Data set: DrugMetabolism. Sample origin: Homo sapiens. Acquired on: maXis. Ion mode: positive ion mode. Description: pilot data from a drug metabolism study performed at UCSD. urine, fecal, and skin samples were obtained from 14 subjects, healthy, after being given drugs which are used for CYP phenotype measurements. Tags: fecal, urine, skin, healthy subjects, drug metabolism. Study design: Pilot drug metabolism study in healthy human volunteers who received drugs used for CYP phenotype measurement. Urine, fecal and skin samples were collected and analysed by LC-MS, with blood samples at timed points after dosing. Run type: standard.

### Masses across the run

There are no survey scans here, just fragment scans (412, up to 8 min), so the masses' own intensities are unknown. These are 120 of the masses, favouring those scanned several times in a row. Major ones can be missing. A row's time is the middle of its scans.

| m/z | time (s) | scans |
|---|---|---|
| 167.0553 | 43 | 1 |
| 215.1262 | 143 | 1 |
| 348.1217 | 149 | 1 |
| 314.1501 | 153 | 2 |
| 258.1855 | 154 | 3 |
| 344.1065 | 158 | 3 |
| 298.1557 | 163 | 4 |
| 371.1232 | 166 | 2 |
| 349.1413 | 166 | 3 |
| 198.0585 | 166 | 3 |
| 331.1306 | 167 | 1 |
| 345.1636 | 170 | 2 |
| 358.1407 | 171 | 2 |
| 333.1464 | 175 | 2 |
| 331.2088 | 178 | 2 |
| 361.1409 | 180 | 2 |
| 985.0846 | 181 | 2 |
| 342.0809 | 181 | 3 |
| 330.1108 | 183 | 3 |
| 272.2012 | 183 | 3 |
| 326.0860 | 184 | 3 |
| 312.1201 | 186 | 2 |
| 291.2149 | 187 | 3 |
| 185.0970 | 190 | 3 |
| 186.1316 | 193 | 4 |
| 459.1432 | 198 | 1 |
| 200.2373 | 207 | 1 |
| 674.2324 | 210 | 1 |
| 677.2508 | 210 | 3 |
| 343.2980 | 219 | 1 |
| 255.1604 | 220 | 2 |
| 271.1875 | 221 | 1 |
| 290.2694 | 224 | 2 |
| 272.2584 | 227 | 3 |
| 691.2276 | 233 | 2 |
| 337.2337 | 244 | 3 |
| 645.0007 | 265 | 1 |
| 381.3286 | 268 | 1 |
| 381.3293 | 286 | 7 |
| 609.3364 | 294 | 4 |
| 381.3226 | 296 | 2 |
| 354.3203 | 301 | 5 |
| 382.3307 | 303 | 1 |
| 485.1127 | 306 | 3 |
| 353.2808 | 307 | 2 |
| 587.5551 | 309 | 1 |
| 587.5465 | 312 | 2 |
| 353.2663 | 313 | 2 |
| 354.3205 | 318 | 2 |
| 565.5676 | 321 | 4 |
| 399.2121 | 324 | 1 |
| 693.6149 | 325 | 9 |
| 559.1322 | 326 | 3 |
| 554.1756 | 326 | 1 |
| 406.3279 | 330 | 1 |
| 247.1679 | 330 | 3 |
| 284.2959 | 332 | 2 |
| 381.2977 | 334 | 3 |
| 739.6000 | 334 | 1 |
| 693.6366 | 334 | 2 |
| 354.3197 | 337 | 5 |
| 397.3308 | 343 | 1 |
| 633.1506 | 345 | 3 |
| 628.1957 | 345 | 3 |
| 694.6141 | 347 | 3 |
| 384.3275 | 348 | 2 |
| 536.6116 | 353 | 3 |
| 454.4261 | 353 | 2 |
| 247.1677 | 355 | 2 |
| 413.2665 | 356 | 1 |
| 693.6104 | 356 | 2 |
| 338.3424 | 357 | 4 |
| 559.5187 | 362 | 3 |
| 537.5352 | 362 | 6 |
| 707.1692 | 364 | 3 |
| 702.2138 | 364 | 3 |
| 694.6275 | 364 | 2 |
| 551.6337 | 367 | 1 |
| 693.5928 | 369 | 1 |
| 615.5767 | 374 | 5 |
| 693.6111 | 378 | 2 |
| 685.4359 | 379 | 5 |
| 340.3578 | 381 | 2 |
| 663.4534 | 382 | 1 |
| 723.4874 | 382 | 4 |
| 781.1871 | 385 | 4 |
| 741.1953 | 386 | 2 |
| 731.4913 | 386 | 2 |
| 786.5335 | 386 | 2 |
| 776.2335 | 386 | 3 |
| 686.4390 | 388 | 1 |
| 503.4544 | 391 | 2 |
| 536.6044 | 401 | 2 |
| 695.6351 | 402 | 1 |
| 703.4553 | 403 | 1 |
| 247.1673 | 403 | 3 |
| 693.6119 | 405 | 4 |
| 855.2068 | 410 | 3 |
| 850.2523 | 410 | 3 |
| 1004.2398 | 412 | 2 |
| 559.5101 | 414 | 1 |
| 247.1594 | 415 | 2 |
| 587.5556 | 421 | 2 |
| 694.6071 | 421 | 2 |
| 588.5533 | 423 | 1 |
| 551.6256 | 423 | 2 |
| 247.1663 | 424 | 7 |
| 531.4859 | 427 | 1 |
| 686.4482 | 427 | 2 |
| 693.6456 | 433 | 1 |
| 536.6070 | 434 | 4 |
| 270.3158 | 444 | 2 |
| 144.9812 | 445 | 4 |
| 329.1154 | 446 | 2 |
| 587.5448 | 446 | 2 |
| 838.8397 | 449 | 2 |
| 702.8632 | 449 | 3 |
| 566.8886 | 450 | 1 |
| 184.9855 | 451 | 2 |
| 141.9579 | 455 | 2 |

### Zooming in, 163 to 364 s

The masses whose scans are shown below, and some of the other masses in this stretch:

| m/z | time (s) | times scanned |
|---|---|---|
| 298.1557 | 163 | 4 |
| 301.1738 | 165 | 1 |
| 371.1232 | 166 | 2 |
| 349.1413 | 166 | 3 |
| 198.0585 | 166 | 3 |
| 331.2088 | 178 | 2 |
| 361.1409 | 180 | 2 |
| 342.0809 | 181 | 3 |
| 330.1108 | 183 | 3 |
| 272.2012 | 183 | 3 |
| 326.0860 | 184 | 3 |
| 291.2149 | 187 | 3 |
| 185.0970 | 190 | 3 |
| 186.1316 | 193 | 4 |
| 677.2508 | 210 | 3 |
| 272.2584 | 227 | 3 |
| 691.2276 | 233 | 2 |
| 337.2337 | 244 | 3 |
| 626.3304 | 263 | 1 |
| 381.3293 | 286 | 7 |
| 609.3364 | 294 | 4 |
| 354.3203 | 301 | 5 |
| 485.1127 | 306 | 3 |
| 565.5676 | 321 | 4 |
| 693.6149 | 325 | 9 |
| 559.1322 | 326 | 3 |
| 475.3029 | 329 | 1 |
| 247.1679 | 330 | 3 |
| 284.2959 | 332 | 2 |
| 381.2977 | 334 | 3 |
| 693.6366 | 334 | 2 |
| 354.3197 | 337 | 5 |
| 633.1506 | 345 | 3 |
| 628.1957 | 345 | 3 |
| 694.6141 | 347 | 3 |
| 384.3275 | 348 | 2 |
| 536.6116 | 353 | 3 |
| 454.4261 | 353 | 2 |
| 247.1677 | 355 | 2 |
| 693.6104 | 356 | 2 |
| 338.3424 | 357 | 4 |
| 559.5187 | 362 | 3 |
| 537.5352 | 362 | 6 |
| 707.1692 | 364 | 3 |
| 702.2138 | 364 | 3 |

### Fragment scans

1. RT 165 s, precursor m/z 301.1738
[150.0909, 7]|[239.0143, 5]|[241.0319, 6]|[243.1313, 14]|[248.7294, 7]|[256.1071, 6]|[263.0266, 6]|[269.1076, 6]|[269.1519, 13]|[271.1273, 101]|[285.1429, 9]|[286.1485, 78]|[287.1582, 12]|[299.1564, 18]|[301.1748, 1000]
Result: Candidate ion formulas, none certain: C14H25N2O5+ 0.14. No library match.

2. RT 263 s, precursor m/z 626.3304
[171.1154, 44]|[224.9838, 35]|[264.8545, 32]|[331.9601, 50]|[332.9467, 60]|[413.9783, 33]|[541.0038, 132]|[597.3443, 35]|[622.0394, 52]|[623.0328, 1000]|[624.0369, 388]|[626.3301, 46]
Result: Ion formula probably C31H44N7O7+. Much of the strong signal is not assigned to this ion.

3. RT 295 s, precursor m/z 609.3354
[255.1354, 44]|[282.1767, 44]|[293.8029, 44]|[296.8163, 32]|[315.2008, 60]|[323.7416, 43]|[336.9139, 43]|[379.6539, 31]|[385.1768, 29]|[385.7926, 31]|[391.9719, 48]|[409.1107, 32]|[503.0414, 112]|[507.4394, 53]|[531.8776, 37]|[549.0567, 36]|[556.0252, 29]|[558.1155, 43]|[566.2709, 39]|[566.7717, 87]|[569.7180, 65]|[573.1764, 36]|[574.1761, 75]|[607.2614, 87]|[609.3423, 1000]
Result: Composition C34H50NaO8+; not identified further. Another ion of the same compound would help confirm this.

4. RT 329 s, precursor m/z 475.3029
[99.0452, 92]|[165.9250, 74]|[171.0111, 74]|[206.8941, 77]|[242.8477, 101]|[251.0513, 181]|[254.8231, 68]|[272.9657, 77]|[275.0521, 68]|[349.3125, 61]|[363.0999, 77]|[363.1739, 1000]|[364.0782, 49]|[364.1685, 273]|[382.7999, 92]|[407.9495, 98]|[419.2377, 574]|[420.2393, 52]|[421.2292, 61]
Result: Mass differences fit C4H8 to 419.2377. Small ions: 99.0452 C5H7O2+. Formula: undetermined. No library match.

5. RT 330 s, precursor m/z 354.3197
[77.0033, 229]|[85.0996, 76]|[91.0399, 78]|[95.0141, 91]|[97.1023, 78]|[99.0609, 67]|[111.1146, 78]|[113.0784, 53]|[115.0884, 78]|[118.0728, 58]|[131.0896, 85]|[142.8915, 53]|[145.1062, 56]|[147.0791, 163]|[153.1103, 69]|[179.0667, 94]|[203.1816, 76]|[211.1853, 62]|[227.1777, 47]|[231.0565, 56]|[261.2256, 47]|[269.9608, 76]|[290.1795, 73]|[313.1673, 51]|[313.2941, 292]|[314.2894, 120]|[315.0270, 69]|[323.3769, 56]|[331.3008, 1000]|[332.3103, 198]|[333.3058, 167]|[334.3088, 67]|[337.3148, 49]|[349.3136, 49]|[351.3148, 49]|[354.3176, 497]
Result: Small ions: 111.1146 C8H15+, 97.1023 C7H13+, 85.0996 C6H13+. Formula: undetermined. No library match.

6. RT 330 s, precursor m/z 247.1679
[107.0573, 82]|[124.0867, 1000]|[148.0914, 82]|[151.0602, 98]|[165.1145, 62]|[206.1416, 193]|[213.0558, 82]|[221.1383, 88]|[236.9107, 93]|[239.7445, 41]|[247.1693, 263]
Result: Ion formula probably C12H19N6+. This scan alone may not settle the call. Estimated probability 0.83.

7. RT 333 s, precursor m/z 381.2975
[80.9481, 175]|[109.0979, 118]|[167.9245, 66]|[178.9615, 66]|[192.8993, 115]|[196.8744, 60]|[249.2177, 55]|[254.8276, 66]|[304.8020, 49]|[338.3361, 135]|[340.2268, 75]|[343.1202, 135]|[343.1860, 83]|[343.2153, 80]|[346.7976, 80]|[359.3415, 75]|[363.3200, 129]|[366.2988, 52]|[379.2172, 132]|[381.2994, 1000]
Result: Composition C21H42NaO4+; not identified further. Another ion of the same compound would help confirm this.

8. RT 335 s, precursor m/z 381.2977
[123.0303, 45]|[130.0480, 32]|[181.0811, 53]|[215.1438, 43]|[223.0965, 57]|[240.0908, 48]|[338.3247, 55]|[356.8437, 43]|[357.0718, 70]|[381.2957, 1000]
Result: Ion formula probably C21H42NaO4+. Another ion of the same compound would help confirm this.

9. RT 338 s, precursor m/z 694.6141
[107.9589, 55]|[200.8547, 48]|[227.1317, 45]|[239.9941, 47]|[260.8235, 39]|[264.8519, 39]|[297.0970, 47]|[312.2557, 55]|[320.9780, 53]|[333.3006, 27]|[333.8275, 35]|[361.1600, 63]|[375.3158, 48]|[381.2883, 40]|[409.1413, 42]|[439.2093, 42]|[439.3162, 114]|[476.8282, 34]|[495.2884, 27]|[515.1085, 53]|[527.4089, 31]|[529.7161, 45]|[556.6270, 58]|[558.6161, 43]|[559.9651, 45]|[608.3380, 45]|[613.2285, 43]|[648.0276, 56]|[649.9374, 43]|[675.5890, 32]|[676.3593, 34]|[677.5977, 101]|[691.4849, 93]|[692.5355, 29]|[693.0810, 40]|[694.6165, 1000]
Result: Ion formula probably C46H80NO3+.

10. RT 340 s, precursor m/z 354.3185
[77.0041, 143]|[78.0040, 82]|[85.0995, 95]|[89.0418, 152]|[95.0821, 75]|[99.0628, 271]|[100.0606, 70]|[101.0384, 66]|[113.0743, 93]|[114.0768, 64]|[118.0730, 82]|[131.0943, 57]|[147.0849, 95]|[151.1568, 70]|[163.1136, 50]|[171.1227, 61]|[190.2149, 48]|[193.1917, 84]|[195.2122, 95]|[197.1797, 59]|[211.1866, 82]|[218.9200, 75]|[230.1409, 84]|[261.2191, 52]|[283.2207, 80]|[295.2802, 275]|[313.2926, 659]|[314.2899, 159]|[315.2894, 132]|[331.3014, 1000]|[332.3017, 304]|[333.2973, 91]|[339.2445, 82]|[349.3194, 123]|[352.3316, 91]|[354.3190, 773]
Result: Small ions: 101.0384 C8H5+, 85.0995 C6H13+. Formula: undetermined. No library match.

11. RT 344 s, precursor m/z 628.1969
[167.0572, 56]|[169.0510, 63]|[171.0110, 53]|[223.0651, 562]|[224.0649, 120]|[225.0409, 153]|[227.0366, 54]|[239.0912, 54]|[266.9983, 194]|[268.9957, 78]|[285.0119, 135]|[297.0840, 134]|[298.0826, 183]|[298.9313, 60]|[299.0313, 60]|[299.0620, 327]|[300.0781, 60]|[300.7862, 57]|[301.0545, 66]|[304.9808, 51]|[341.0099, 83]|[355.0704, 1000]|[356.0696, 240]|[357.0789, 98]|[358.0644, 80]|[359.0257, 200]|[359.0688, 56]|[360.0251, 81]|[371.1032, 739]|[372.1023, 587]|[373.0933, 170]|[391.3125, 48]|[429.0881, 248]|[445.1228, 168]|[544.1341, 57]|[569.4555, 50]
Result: Reads as siloxane background ion. Estimated probability 0.95.

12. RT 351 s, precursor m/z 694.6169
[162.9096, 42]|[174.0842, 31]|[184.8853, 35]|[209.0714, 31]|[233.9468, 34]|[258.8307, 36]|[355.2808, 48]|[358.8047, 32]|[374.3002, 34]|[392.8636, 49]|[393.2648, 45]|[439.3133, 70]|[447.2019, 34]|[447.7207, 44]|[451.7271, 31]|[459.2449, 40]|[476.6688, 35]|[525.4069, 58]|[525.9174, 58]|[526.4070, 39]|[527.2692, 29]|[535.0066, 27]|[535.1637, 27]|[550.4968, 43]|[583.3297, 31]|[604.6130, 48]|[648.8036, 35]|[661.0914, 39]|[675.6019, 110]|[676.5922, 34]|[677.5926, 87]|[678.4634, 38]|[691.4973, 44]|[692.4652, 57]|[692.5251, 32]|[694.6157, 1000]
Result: Mass differences fit NH3 to 677.5926. Candidate ion formulas, none certain: C45H80N3O2+ 0.09. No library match.

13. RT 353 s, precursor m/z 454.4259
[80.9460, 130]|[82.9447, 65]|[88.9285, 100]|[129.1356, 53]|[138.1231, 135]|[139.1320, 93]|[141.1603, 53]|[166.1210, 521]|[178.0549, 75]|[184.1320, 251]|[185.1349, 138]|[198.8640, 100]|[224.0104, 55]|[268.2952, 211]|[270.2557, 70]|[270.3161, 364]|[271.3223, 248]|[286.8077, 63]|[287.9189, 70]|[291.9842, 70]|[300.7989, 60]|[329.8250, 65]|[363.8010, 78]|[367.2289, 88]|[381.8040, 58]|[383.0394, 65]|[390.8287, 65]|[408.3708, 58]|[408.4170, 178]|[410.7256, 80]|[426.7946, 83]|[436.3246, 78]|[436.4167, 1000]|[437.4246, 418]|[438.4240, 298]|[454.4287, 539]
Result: Mass differences fit H2O to 436.4167, CH2O2 to 408.4170. Fragment formulas: 436.4167 C28H54NO2+, 270.3161 C18H40N+, 184.1320 C10H18NO2+, 166.1210 C10H16NO+. [M+H]+ of C28H55NO3; a weak lead is 10-(octadecylamino)-10-oxodecanoic acid, CCCCCCCCCCCCCCCCCCNC(=O)CCCCCCCCC(=O)O or something close to it. Estimated probability 0.62. Likely class: Fatty Acyls.

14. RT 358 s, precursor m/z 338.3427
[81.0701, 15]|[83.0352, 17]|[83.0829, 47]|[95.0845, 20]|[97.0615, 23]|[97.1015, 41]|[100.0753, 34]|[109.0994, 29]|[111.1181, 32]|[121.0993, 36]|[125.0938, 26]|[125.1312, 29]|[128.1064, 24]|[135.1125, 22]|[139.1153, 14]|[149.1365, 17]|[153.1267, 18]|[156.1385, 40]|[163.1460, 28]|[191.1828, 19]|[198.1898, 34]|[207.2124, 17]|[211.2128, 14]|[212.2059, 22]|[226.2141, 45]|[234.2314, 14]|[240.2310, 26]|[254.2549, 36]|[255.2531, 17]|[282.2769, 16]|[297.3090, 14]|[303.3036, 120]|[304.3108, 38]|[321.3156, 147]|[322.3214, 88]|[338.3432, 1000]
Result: Mass differences fit NH3 to 321.3156, H2O + NH3 to 303.3036, C4H8 to 282.2769. Fragment formulas: 321.3156 C22H41O+, 303.3036 C22H39+. Ion C22H44NO+, likely [M+H]+ of C22H43NO; structure open. Estimated probability 1.00. Likely class: Fatty Acyls.

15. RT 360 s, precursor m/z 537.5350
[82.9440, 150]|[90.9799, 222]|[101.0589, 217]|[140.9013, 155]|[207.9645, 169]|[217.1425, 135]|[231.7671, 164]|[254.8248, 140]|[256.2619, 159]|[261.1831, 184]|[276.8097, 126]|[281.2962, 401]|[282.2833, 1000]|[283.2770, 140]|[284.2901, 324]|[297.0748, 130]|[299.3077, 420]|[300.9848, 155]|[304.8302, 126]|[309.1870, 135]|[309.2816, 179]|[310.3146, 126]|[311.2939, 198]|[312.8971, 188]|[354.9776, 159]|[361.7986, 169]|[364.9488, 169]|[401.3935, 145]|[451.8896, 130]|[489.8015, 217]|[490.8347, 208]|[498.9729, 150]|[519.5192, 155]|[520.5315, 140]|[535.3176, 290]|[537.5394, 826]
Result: Mass differences fit H2O to 519.5192. Assigned ions: 311.2939 C20H39O2+, 281.2962 C18H37N2+, 256.2619 C16H34NO+, 101.0589 C5H9O2+. Ion formula probably C34H69N2O2+.

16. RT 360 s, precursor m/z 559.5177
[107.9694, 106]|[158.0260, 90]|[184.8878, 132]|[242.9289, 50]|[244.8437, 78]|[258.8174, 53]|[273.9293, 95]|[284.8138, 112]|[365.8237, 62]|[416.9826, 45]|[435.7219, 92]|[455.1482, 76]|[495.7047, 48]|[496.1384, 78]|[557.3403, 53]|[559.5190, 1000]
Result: Ion formula probably C34H68N2NaO2+. Another ion of the same compound would help confirm this.

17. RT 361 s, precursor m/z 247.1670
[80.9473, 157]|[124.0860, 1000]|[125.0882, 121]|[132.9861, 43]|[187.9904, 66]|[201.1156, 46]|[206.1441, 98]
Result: Ion formula probably C12H19N6+. This scan alone may not settle the call. Estimated probability 0.90.

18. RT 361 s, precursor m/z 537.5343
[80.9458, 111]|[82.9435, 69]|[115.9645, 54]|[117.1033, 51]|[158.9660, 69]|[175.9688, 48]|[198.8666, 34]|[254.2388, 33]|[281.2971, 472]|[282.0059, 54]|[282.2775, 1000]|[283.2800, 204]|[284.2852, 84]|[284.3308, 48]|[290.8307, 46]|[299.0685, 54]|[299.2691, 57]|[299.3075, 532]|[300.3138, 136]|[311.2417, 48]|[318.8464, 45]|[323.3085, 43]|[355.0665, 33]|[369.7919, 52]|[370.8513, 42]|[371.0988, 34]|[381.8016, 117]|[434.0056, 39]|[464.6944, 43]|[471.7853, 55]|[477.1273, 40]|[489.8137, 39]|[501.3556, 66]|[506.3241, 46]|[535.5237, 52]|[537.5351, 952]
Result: [M+H]+ of C34H68N2O2; a weak lead is N-[2-(hexadecanoylamino)ethyl]hexadecanamide, CCCCCCCCCCCCCCCC(=O)NCCNC(=O)CCCCCCCCCCCCCCC or something close to it. Estimated probability 0.63. Likely class: Fatty Acyls. This scan alone may not settle the call.

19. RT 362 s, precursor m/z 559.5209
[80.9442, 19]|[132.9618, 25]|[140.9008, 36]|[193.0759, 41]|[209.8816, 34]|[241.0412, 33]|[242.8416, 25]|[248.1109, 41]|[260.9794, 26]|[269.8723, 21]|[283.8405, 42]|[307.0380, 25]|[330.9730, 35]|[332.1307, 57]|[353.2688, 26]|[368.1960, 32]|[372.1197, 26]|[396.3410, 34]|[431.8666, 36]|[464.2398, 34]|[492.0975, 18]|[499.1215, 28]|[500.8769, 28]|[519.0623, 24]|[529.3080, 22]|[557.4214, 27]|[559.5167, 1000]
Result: Appears at about the same time as scan 18, and together they fit one molecule, C34H68N2O2, as [M+H]+ there and [M+Na]+ here. The ion is then C34H68N2NaO2+.

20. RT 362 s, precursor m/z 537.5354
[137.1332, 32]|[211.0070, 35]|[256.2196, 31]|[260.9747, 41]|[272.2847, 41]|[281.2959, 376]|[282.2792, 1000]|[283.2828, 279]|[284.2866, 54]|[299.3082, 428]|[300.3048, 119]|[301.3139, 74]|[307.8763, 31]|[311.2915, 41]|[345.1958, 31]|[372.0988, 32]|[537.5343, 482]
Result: [M+H]+ of C34H68N2O2; a weak lead is N-[2-(hexadecanoylamino)ethyl]hexadecanamide, CCCCCCCCCCCCCCCC(=O)NCCNC(=O)CCCCCCCCCCCCCCC or something close to it. Estimated probability 0.63. Likely class: Fatty Acyls. This scan alone may not settle the call.

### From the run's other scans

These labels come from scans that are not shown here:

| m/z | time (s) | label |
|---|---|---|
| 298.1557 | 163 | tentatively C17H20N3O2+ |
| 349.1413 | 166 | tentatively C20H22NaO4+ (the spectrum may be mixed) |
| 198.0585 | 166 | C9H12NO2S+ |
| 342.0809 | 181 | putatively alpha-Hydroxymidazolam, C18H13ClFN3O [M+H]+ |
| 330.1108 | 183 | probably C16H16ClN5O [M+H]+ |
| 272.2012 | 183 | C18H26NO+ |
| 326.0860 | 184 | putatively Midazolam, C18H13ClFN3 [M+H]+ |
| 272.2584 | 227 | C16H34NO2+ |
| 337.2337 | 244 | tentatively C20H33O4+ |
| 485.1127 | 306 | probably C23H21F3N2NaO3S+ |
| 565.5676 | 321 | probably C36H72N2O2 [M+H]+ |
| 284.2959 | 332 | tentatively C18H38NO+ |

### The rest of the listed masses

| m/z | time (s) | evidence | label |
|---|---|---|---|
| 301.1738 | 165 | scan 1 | unknown |
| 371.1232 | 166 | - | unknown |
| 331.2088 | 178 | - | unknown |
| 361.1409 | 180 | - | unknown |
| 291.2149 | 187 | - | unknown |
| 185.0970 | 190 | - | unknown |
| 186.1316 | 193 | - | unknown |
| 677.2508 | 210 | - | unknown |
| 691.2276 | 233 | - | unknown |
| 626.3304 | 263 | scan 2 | tentatively C31H44N7O7+ (the spectrum may be mixed) |
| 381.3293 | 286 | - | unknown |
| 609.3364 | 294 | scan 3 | probably C34H50NaO8+ |
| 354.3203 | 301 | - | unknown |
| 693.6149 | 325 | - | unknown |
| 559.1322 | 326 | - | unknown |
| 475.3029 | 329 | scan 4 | unknown |
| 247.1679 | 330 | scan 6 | tentatively C12H19N6+ |
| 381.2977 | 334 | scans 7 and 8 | probably C21H42NaO4+ |
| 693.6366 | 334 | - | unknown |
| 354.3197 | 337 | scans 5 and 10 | unknown |
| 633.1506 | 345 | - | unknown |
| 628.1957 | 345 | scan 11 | probably a siloxane background ion |
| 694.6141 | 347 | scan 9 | tentatively C46H80NO3+ |
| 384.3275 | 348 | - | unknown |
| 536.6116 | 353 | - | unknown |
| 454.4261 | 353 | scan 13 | tentatively 10-(octadecylamino)-10-oxodecanoic acid or an isomer, C28H55NO3 [M+H]+, usually a lab contaminant |
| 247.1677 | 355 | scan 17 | tentatively C12H19N6+ |
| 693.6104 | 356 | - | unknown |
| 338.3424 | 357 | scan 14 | probably C22H43NO [M+H]+ |
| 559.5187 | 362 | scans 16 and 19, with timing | probably [M+Na]+ of the molecule that gives 537.5352 (tentatively N-[2-(hexadecanoylamino)ethyl]hexadecanamide or an isomer), usually a lab contaminant |
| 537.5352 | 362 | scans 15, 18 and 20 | tentatively N-[2-(hexadecanoylamino)ethyl]hexadecanamide or an isomer, C34H68N2O2 [M+H]+, usually a lab contaminant |
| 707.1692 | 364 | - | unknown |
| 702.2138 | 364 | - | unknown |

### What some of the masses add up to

- At 362 s, 2 masses probably come from one molecule, tentatively N-[2-(hexadecanoylamino)ethyl]hexadecanamide or an isomer (C34H68N2O2), usually a lab contaminant: 537.5352 [M+H]+ and 559.5187 [M+Na]+.